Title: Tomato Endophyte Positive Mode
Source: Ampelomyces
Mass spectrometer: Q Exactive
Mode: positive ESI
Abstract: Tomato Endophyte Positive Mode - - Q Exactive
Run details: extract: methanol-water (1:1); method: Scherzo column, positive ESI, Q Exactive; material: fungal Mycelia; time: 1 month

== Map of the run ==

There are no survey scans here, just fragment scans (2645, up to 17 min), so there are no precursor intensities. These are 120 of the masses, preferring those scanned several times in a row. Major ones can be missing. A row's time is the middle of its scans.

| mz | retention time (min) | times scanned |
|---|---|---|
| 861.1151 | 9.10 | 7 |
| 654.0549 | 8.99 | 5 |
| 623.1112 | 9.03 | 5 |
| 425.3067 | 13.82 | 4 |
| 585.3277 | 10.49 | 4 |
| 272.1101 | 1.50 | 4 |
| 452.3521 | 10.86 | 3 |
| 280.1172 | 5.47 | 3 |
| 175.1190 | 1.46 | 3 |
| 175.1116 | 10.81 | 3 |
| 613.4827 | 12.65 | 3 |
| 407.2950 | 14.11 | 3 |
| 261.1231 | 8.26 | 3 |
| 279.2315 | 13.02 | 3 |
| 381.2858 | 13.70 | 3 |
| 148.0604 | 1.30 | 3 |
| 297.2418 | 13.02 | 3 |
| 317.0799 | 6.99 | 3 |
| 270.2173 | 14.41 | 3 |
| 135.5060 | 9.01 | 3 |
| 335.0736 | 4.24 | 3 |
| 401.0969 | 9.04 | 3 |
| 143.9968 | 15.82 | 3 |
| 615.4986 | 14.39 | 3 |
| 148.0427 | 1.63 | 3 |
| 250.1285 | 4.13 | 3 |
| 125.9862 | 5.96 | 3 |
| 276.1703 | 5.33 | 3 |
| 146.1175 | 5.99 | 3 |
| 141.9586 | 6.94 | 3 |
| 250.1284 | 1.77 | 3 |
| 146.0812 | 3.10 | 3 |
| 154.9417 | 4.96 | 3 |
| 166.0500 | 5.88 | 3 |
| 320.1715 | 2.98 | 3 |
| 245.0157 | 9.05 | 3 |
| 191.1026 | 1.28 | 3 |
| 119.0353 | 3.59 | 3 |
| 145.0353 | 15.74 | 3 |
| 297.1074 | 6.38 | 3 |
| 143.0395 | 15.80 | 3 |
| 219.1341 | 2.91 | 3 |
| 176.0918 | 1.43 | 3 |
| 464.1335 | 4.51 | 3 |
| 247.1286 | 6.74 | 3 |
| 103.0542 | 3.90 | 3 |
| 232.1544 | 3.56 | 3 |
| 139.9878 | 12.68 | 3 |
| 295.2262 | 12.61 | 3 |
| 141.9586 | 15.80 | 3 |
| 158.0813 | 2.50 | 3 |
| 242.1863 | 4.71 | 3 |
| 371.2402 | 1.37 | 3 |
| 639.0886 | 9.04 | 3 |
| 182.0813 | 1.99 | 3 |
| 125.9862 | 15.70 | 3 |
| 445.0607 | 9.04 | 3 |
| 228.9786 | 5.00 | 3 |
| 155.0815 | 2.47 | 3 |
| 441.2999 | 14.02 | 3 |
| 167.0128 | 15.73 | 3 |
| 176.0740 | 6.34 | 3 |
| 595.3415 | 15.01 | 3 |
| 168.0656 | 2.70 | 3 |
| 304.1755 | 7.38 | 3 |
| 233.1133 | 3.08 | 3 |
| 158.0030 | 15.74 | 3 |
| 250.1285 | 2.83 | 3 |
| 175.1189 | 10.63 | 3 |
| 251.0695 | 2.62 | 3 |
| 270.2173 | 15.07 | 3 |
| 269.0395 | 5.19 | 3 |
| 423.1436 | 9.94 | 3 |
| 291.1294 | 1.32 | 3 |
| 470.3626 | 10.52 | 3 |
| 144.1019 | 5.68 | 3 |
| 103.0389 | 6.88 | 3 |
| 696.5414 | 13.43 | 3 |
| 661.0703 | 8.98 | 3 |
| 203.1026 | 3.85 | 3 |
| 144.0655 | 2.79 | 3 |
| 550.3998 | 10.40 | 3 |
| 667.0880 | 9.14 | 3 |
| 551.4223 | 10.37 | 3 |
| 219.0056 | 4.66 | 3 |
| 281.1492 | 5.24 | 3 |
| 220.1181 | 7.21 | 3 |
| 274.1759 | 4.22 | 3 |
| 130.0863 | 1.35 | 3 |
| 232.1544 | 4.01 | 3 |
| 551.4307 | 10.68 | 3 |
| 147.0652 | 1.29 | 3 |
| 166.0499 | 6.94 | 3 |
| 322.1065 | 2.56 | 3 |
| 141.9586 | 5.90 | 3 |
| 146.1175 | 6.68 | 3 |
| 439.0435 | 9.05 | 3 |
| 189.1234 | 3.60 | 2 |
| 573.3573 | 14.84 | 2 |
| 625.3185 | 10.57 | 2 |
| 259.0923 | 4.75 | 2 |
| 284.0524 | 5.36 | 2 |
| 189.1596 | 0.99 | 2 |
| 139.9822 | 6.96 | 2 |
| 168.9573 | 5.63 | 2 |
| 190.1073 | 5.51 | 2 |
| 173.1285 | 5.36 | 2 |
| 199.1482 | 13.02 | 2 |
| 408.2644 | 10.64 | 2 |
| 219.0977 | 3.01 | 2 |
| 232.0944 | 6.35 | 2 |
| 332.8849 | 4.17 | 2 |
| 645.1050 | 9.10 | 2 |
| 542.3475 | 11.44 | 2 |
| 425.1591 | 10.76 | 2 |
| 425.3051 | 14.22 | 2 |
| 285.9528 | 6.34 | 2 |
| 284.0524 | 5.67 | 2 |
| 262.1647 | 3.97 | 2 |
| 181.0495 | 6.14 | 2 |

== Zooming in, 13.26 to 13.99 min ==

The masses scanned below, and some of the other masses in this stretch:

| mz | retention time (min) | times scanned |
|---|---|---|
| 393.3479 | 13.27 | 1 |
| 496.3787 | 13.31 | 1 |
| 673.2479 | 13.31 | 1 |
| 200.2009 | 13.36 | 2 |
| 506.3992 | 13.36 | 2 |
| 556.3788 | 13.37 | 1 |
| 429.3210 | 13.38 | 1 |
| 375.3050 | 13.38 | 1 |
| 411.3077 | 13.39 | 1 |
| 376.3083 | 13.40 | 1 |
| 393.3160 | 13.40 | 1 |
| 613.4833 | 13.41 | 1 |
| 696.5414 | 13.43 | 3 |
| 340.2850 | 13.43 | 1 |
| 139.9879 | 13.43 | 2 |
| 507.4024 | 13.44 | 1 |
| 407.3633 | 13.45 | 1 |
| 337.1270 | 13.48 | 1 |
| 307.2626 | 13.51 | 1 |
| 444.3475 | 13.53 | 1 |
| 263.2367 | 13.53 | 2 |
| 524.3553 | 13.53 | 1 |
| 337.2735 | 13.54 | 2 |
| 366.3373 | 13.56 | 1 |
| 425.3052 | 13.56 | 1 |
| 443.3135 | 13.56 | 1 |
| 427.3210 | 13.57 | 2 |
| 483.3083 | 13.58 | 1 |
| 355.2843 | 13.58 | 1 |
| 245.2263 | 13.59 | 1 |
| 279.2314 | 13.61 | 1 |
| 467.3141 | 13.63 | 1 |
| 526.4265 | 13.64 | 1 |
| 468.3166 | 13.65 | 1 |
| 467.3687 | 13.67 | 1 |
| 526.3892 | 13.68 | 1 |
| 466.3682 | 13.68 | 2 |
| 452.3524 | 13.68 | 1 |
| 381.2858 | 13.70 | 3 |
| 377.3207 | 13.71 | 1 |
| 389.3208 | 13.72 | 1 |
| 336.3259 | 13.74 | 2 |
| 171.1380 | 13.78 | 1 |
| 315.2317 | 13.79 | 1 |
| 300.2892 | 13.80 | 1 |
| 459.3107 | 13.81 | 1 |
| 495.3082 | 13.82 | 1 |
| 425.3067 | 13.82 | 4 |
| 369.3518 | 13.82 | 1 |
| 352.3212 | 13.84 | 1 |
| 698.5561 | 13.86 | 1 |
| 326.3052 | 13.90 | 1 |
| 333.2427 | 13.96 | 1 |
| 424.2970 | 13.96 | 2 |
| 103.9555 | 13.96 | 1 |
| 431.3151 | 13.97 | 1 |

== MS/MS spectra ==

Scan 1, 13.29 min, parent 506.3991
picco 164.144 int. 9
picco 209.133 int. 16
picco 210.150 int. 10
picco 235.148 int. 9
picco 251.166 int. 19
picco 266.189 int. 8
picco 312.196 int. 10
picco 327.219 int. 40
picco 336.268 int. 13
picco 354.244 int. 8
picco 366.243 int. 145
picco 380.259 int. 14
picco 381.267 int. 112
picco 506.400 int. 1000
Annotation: Tentative composition C34H52NO2+.
Annotated peaks: 506.400 C34H52NO2+ precursor; 381.267 C25H35NO2+•; 380.259 C25H34NO2+; 366.243 C24H32NO2+; 354.244 C23H32NO2+; 336.268 C24H34N+; 327.219 C21H29NO2+•; 312.196 C20H26NO2+; 251.166 C18H21N+•; 235.148 C18H19+; 210.150 C12H20NO2+; 209.133 C16H17+; 164.144 C11H18N+

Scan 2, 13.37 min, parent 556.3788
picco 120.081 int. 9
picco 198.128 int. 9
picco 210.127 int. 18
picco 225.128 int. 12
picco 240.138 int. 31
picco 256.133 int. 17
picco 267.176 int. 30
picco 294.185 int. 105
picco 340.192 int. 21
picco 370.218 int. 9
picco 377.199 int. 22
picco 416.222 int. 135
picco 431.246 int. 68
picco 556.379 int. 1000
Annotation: Tentative formulas, best first: C37H50NO3+, score 0.75. Under C37H50NO3+: assigned ions: 416.222 C27H30NO3+, 370.218 C26H28NO+, 340.192 C21H26NO3+, 294.185 C20H24NO+, 256.133 C16H18NO2+, 240.138 C16H18NO+, 225.128 C16H17O+, 210.127 C15H16N+, 198.128 C14H16N+, 120.081 C8H10N+. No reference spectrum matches.

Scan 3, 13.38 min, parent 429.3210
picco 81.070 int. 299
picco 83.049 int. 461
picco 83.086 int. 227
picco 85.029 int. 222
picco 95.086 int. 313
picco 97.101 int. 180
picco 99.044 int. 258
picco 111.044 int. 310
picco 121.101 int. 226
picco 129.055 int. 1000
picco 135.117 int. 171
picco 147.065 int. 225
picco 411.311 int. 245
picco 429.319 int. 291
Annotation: Tentatively Sorbitan monooleate, CCCCCCCCC=CCCCCCCCC(=O)OCC(O)C1OCC(O)C1O or a related isomer (C24H44O6, [M+H]+). Class: Fatty Acyls.
Annotated peaks: 429.319 C24H45O6+ precursor; 411.311 C24H43O5+; 147.065 C6H11O4+; 135.117 C10H15+; 129.055 C6H9O3+; 121.101 C9H13+; 111.044 C6H7O2+; 99.044 C5H7O2+; 97.101 C7H13+; 95.086 C7H11+; 85.029 C4H5O2+; 83.086 C6H11+; 83.049 C5H7O+; 81.070 C6H9+

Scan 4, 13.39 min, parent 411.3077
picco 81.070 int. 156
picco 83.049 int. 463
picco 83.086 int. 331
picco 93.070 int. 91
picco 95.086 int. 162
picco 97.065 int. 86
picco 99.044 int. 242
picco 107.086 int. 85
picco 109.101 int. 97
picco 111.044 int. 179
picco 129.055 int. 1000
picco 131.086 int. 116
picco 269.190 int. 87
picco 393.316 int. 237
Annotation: Fragments with one fitting formula: 131.086 C10H11+, 129.055 C6H9O3+, 111.044 C6H7O2+, 109.101 C8H13+, 107.086 C8H11+, 99.044 C5H7O2+, 97.065 C6H9O+, 95.086 C7H11+, 93.070 C7H9+, 83.086 C6H11+, 83.049 C5H7O+, 81.070 C6H9+. Formula: undetermined. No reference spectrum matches.

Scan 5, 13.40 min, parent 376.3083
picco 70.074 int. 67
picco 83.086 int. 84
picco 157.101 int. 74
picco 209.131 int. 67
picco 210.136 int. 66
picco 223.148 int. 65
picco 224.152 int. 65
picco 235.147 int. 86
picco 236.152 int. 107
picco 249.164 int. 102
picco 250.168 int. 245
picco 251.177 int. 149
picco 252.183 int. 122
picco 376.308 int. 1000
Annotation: Fragments with one fitting formula: 157.101 C12H13+, 83.086 C6H11+. Formula: undetermined. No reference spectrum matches.

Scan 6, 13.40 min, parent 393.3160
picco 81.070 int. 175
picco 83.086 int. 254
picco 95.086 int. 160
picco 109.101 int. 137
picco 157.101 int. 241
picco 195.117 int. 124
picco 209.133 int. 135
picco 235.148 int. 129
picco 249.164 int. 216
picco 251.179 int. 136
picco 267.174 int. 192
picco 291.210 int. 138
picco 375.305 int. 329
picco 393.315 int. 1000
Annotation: Composition C28H41O+; not identified further.
Annotated peaks: 393.315 C28H41O+ precursor; 375.305 C28H39+; 291.210 C22H27+; 267.174 C19H23O+; 251.179 C19H23+; 249.164 C19H21+; 235.148 C18H19+; 209.133 C16H17+; 195.117 C15H15+; 157.101 C12H13+; 109.101 C8H13+; 95.086 C7H11+; 83.086 C6H11+; 81.070 C6H9+

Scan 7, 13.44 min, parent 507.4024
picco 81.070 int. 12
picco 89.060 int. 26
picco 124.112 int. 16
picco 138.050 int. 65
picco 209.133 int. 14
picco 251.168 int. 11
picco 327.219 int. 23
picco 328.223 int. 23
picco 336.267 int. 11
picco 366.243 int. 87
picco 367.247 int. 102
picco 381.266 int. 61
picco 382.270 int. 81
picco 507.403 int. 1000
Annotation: Fragments with one fitting formula: 124.112 C8H14N+, 89.060 C4H9O2+, 81.070 C6H9+. Often a marker: 89.060 (polyethylene glycol unit); isomers are possible. Formula: undetermined. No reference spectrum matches.

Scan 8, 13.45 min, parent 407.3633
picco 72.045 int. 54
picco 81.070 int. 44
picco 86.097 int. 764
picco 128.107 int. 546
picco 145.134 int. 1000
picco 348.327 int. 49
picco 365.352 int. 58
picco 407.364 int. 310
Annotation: Likely formula C25H46N2O2 ([M+H]+, ion C25H47N2O2+). Class: Carboximidic acids and derivatives.
Annotated peaks: 407.364 C25H47N2O2+ precursor; 365.352 C23H45N2O+; 348.327 C23H42NO+; 145.134 C7H17N2O+; 128.107 C7H14NO+; 86.097 C5H12N+; 81.070 C6H9+; 72.045 C3H6NO+

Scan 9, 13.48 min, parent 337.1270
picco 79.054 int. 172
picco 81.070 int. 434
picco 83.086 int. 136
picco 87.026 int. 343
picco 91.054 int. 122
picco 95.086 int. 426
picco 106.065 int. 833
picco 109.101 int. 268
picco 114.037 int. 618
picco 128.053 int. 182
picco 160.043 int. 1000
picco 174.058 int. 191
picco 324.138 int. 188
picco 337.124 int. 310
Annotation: Fragments with one fitting formula: 109.101 C8H13+, 106.065 C7H8N+, 95.086 C7H11+, 91.054 C7H7+, 83.086 C6H11+, 81.070 C6H9+, 79.054 C6H7+. Formula: undetermined. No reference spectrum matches.

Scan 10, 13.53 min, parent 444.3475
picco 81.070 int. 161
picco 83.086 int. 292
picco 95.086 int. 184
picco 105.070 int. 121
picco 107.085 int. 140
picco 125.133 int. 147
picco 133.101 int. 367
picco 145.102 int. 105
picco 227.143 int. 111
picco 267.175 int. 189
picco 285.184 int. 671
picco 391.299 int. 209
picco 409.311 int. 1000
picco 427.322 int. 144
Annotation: Composition C28H46NO3+; not identified further.
Annotated peaks: 427.322 C28H43O3+; 409.311 C28H41O2+; 391.299 C28H39O+; 285.184 C19H25O2+; 227.143 C16H19O+; 145.102 C11H13+; 133.101 C10H13+; 125.133 C9H17+; 107.085 C8H11+; 105.070 C8H9+; 95.086 C7H11+; 83.086 C6H11+; 81.070 C6H9+

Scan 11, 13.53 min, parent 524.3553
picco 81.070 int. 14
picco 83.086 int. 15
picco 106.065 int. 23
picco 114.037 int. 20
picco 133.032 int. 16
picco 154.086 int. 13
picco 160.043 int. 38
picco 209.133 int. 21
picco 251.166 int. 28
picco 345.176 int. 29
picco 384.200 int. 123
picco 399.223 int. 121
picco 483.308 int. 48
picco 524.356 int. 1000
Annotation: Fragments with one fitting formula: 154.086 C8H12NO2+, 106.065 C7H8N+, 83.086 C6H11+, 81.070 C6H9+. Formula: undetermined. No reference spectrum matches.

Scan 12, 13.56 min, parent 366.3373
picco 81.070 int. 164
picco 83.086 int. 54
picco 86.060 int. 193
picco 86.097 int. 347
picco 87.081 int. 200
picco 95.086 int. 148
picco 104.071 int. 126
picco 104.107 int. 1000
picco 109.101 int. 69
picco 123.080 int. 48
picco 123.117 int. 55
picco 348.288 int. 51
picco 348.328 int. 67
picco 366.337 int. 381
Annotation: Likely formula C23H43NO2 ([M+H]+, ion C23H44NO2+).
Chance of each structure for C23H43NO2 [M+H]+: CCCCCC=CCC=CCCCCCCCC(=O)NCCCCCO (in silico) (17%); CCCCCC=CCC=CCCCCCCCC(=O)NC(CO)C(C)C (13%); N-[(2S)-1-hydroxypentan-2-yl]octadeca-9,12-dienamide, CCCCCC=CCC=CCCCCCCCC(=O)NC(CO)CCC (7%); something else (63%)
Annotated peaks: 366.337 C23H44NO2+ precursor; 348.328 C23H42NO+; 123.117 C9H15+; 123.080 C8H11O+; 109.101 C8H13+; 104.107 C5H14NO+; 104.071 C4H10NO2+; 95.086 C7H11+; 87.081 C5H11O+; 86.097 C5H12N+; 86.060 C4H8NO+; 83.086 C6H11+; 81.070 C6H9+

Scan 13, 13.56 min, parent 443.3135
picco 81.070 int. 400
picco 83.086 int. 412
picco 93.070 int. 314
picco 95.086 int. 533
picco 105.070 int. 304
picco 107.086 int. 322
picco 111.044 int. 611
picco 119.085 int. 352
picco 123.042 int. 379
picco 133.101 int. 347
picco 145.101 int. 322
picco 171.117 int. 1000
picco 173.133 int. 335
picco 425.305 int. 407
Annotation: Tentative composition C28H43O4+. This ion alone may not settle the call.
Annotated peaks: 425.305 C28H41O3+; 173.133 C13H17+; 171.117 C13H15+; 145.101 C11H13+; 133.101 C10H13+; 119.085 C9H11+; 111.044 C6H7O2+; 107.086 C8H11+; 105.070 C8H9+; 95.086 C7H11+; 93.070 C7H9+; 83.086 C6H11+; 81.070 C6H9+

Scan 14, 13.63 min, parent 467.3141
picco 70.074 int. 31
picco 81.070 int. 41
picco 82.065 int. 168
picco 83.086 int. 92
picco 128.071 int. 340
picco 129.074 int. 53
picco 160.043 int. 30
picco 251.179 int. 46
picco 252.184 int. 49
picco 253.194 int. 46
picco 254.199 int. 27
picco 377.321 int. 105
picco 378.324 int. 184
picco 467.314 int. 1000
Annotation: Tentative composition C23H48O7P+. This scan alone may not settle the call.

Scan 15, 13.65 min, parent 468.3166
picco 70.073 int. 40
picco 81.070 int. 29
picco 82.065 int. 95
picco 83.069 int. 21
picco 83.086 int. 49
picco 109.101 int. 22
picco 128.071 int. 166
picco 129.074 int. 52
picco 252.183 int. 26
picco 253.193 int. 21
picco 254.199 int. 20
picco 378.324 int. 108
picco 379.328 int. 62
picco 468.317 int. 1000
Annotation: Fragments with one fitting formula: 128.071 C6H10NO2+, 109.101 C8H13+, 83.086 C6H11+, 82.065 C5H8N+, 81.070 C6H9+. Formula: undetermined. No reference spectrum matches.

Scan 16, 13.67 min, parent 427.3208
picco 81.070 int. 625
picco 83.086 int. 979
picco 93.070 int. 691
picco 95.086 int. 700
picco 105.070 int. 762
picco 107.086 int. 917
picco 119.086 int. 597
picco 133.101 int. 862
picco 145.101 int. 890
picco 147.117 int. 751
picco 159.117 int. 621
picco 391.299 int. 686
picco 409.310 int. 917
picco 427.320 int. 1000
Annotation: Composition C28H43O3+; not identified further.
Annotated peaks: 427.320 C28H43O3+ precursor; 409.310 C28H41O2+; 391.299 C28H39O+; 159.117 C12H15+; 147.117 C11H15+; 145.101 C11H13+; 133.101 C10H13+; 119.086 C9H11+; 107.086 C8H11+; 105.070 C8H9+; 95.086 C7H11+; 93.070 C7H9+; 83.086 C6H11+; 81.070 C6H9+

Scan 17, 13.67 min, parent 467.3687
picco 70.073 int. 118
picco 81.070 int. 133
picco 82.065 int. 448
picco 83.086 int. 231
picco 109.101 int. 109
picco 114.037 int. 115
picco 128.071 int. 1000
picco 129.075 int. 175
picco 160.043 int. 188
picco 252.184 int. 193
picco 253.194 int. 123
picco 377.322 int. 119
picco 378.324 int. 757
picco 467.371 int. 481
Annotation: Fragments with one fitting formula: 128.071 C6H10NO2+, 109.101 C8H13+, 83.086 C6H11+, 82.065 C5H8N+, 81.070 C6H9+. Formula: undetermined. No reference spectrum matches.

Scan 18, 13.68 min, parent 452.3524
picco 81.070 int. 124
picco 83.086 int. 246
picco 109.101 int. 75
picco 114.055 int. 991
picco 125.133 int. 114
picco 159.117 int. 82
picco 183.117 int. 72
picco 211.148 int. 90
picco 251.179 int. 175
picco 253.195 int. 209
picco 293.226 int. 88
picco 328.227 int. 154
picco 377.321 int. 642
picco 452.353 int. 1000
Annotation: Neutral losses: C2H5NO2 to 377.321. Tentative formulas, best first: C30H46NO2+, score 0.89. Under C30H46NO2+: assigned product ions: 377.321 C28H41+, 328.227 C21H30NO2+, 293.226 C22H29+, 253.195 C19H25+, 251.179 C19H23+, 211.148 C16H19+, 183.117 C14H15+, 159.117 C12H15+, 125.133 C9H17+, 114.055 C5H8NO2+, 109.101 C8H13+, 83.086 C6H11+, 81.070 C6H9+. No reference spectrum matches.

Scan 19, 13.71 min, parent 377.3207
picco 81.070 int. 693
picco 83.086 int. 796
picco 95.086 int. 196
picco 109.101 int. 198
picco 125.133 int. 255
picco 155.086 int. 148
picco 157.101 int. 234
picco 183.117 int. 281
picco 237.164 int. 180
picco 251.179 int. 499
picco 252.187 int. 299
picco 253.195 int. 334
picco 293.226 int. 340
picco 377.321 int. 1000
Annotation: Composition C28H41+; not identified further. Class: Steroids and steroid derivatives.
Chance of each structure: CC(C)C(C)C=CC(C)C1CCC2C3=CC=C4C=CCCC4(C)C3=CCC21C as [M+H]+ (10%); 1alpha-hydroxyvitamin D2, C=C1C(=CC=C2CCCC3(C)C2CCC3C(C)C=CC(C)C(C)C)CC(O)CC1O as [M+H-2H2O]+ (3%); something else (87%)
Annotated peaks: 377.321 C28H41+ precursor; 293.226 C22H29+; 253.195 C19H25+; 252.187 C19H24+•; 251.179 C19H23+; 237.164 C18H21+; 183.117 C14H15+; 157.101 C12H13+; 155.086 C12H11+; 125.133 C9H17+; 109.101 C8H13+; 95.086 C7H11+; 83.086 C6H11+; 81.070 C6H9+

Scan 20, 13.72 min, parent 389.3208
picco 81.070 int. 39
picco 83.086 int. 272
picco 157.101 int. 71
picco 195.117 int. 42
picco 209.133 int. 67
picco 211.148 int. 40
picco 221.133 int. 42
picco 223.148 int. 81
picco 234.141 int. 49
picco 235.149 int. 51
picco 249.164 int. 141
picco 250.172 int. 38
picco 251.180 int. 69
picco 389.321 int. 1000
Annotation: Tentative composition C29H41+.
Annotated peaks: 389.321 C29H41+ precursor; 251.180 C19H23+; 250.172 C19H22+•; 249.164 C19H21+; 235.149 C18H19+; 234.141 C18H18+•; 223.148 C17H19+; 221.133 C17H17+; 211.148 C16H19+; 209.133 C16H17+; 195.117 C15H15+; 157.101 C12H13+; 83.086 C6H11+; 81.070 C6H9+

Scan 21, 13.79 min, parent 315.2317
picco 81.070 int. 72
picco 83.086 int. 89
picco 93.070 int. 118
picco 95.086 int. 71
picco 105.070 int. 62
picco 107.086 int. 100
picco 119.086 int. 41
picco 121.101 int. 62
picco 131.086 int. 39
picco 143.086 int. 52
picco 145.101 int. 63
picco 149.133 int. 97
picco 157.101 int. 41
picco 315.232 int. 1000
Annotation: Composition C21H31O2+; not identified further.
Annotated peaks: 315.232 C21H31O2+ precursor; 157.101 C12H13+; 149.133 C11H17+; 145.101 C11H13+; 143.086 C11H11+; 131.086 C10H11+; 121.101 C9H13+; 119.086 C9H11+; 107.086 C8H11+; 105.070 C8H9+; 95.086 C7H11+; 93.070 C7H9+; 83.086 C6H11+; 81.070 C6H9+

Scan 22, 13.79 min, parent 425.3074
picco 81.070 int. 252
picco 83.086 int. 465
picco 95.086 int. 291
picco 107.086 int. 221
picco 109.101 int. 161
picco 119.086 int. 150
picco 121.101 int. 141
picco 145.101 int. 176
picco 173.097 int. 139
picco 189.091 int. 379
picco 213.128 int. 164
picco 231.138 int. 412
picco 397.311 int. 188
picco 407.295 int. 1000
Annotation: Composition C28H41O3+; not identified further.
Annotated peaks: 407.295 C28H39O2+; 397.311 C27H41O2+; 231.138 C15H19O2+; 213.128 C15H17O+; 189.091 C12H13O2+; 173.097 C12H13O+; 145.101 C11H13+; 121.101 C9H13+; 119.086 C9H11+; 109.101 C8H13+; 107.086 C8H11+; 95.086 C7H11+; 83.086 C6H11+; 81.070 C6H9+

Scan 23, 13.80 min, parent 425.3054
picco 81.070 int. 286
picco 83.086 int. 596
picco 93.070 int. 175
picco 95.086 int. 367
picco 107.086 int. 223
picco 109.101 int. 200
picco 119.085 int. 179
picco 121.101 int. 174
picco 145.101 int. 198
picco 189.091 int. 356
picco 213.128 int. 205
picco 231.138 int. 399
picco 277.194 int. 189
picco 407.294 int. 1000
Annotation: Composition C28H41O3+; not identified further.
Annotated peaks: 407.294 C28H39O2+; 277.194 C21H25+; 231.138 C15H19O2+; 213.128 C15H17O+; 189.091 C12H13O2+; 145.101 C11H13+; 121.101 C9H13+; 119.085 C9H11+; 109.101 C8H13+; 107.086 C8H11+; 95.086 C7H11+; 93.070 C7H9+; 83.086 C6H11+; 81.070 C6H9+

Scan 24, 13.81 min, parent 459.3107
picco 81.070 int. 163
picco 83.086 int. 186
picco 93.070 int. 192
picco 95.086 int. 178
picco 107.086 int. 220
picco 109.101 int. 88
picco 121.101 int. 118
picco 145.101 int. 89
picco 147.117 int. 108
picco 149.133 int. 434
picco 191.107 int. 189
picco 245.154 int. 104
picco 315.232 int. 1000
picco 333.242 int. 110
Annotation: Tentatively Chaxine B, CC(C)C(C)C=CC(C)C1CCC2C(=CC(=O)OC3(C)CCC(O)CC3=O)C(=O)CCC21C or a related isomer (C28H42O5, [M+H]+).
Chance of each structure for C28H42O5 [M+H]+: Chaxine B, CC(C)C(C)C=CC(C)C1CCC2C(=CC(=O)OC3(C)CCC(O)CC3=O)C(=O)CCC21C (34%); CC(C)C(C)C=CC(C)C1CCC2C(=CC(=O)OC3CCC(C)(O)C(=O)C3)C(=O)CCC21C (11%); something else (55%)
Annotated peaks: 333.242 C21H33O3+; 315.232 C21H31O2+; 245.154 C16H21O2+; 191.107 C12H15O2+; 149.133 C11H17+; 147.117 C11H15+; 145.101 C11H13+; 121.101 C9H13+; 109.101 C8H13+; 107.086 C8H11+; 95.086 C7H11+; 93.070 C7H9+; 83.086 C6H11+; 81.070 C6H9+

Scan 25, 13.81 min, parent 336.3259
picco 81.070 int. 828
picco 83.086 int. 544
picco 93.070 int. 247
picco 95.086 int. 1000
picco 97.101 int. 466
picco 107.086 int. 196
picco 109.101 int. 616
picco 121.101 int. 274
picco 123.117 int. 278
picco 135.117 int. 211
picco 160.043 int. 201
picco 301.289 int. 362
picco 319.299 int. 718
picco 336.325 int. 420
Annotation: Likely formula C22H41NO ([M+H]+, ion C22H42NO+).
Annotated peaks: 336.325 C22H42NO+ precursor; 319.299 C22H39O+; 301.289 C22H37+; 135.117 C10H15+; 123.117 C9H15+; 121.101 C9H13+; 109.101 C8H13+; 107.086 C8H11+; 97.101 C7H13+; 95.086 C7H11+; 93.070 C7H9+; 83.086 C6H11+; 81.070 C6H9+

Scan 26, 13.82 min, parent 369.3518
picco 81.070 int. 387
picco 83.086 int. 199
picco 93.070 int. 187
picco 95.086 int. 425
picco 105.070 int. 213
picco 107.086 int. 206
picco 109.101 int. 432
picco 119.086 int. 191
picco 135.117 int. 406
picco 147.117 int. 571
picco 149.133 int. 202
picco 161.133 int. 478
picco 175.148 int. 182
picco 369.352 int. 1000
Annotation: Composition C27H45+; not identified further. Class: Steroids and steroid derivatives.
Annotated peaks: 369.352 C27H45+ precursor; 175.148 C13H19+; 161.133 C12H17+; 149.133 C11H17+; 147.117 C11H15+; 135.117 C10H15+; 119.086 C9H11+; 109.101 C8H13+; 107.086 C8H11+; 105.070 C8H9+; 95.086 C7H11+; 93.070 C7H9+; 83.086 C6H11+; 81.070 C6H9+

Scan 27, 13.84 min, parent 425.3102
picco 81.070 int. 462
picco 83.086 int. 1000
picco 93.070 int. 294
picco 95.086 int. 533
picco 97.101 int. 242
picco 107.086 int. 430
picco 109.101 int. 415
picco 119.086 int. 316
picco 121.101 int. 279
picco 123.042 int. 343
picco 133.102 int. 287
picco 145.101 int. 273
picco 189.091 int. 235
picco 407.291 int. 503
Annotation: Tentative composition C21H45O8+. The call may need more than this one scan.
Chance of each structure for C21H44O8 [M+H]+: PPG (7), CC(O)COC(C)COC(C)COC(C)COC(C)COC(C)COC(C)CO (18%); something else (82%)
Annotated peaks: 189.091 C12H13O2+; 145.101 C11H13+; 133.102 C10H13+; 121.101 C9H13+; 119.086 C9H11+; 109.101 C8H13+; 107.086 C8H11+; 97.101 C7H13+; 95.086 C7H11+; 93.070 C7H9+; 83.086 C6H11+; 81.070 C6H9+

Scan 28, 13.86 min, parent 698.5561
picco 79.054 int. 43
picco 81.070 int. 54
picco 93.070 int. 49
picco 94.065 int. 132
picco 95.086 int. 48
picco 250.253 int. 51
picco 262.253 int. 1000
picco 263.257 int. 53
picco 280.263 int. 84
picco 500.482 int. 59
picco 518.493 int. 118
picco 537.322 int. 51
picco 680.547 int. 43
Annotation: Likely formula C40H75NO8 ([M+H]+, ion C40H76NO8+). Class: Sphingolipids.
Annotated peaks: 680.547 C40H74NO7+; 518.493 C34H64NO2+; 500.482 C34H62NO+; 280.263 C18H34NO+; 262.253 C18H32N+; 250.253 C17H32N+; 95.086 C7H11+; 94.065 C6H8N+; 93.070 C7H9+; 81.070 C6H9+; 79.054 C6H7+

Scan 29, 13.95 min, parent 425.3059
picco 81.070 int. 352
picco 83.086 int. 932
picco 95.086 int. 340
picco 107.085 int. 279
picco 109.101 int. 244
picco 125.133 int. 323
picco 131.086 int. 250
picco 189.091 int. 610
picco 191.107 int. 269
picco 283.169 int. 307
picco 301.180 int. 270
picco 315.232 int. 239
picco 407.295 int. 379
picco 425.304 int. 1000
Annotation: Composition C28H41O3+; not identified further.
Annotated peaks: 425.304 C28H41O3+ precursor; 407.295 C28H39O2+; 315.232 C21H31O2+; 301.180 C19H25O3+; 283.169 C19H23O2+; 191.107 C12H15O2+; 189.091 C12H13O2+; 131.086 C10H11+; 125.133 C9H17+; 109.101 C8H13+; 107.085 C8H11+; 95.086 C7H11+; 83.086 C6H11+; 81.070 C6H9+

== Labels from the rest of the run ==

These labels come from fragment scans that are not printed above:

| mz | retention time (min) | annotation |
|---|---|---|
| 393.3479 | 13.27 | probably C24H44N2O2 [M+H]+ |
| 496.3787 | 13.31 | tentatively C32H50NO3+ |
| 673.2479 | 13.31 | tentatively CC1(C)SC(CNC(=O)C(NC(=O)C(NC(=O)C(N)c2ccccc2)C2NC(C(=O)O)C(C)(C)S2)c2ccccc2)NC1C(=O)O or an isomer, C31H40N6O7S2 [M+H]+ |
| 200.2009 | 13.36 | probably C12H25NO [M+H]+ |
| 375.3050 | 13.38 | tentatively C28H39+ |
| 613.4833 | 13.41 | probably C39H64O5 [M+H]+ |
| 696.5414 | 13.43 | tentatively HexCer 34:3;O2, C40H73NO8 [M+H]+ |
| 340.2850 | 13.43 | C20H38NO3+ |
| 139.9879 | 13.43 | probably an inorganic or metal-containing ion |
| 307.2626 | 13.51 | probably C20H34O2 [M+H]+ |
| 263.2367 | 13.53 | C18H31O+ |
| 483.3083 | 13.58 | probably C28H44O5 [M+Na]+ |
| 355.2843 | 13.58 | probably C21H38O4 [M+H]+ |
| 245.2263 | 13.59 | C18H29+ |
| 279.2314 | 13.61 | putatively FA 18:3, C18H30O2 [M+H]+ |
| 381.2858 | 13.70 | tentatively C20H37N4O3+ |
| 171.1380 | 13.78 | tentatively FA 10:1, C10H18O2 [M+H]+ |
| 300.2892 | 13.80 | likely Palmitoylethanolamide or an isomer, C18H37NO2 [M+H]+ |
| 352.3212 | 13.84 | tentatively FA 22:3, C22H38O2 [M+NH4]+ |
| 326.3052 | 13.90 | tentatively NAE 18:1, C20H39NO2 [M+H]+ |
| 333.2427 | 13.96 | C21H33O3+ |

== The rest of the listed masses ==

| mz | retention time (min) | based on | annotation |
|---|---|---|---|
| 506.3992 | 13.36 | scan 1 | tentatively C34H52NO2+ |
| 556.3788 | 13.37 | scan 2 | unlabelled |
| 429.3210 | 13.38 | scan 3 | tentatively Sorbitan monooleate or an isomer, C24H44O6 [M+H]+, usually a lab contaminant |
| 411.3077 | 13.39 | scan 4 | unlabelled |
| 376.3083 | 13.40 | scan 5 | unlabelled |
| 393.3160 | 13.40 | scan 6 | C28H41O+ |
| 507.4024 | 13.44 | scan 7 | unlabelled |
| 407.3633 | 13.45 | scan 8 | probably C25H46N2O2 [M+H]+ |
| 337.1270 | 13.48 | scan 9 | unlabelled |
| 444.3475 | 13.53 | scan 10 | C28H46NO3+ |
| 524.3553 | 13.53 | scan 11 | unlabelled |
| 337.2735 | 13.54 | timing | probably [M+H-H2O]+ of the molecule that gives 355.2843 (C21H38O4) |
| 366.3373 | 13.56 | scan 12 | probably C23H43NO2 [M+H]+ |
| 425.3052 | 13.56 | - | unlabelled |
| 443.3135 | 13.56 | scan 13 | tentatively C28H43O4+ |
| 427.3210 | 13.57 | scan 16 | C28H43O3+ |
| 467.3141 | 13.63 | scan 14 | tentatively C23H48O7P+ |
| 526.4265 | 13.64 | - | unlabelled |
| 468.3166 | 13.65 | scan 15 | unlabelled |
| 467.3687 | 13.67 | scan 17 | unlabelled |
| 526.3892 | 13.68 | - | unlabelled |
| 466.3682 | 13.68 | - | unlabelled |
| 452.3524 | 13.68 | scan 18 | unlabelled |
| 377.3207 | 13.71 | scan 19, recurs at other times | C28H41+ (perhaps background, or a peak's tail) |
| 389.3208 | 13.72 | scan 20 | tentatively C29H41+ |
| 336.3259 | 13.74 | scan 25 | probably C22H41NO [M+H]+ |
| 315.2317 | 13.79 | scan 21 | C21H31O2+ |
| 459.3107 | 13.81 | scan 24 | tentatively Chaxine B or an isomer, C28H42O5 [M+H]+ |
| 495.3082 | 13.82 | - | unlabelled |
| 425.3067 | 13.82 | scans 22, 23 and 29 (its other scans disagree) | C28H41O3+ |
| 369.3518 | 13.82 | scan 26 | C27H45+ |
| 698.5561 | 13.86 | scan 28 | probably C40H75NO8 [M+H]+ |
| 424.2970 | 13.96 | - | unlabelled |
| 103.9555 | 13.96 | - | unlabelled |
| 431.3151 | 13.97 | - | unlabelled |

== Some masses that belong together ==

- At 13.58 min, 2 masses probably come from one molecule, C21H38O4: 355.2843 [M+H]+ and 337.2735 [M+H-H2O]+.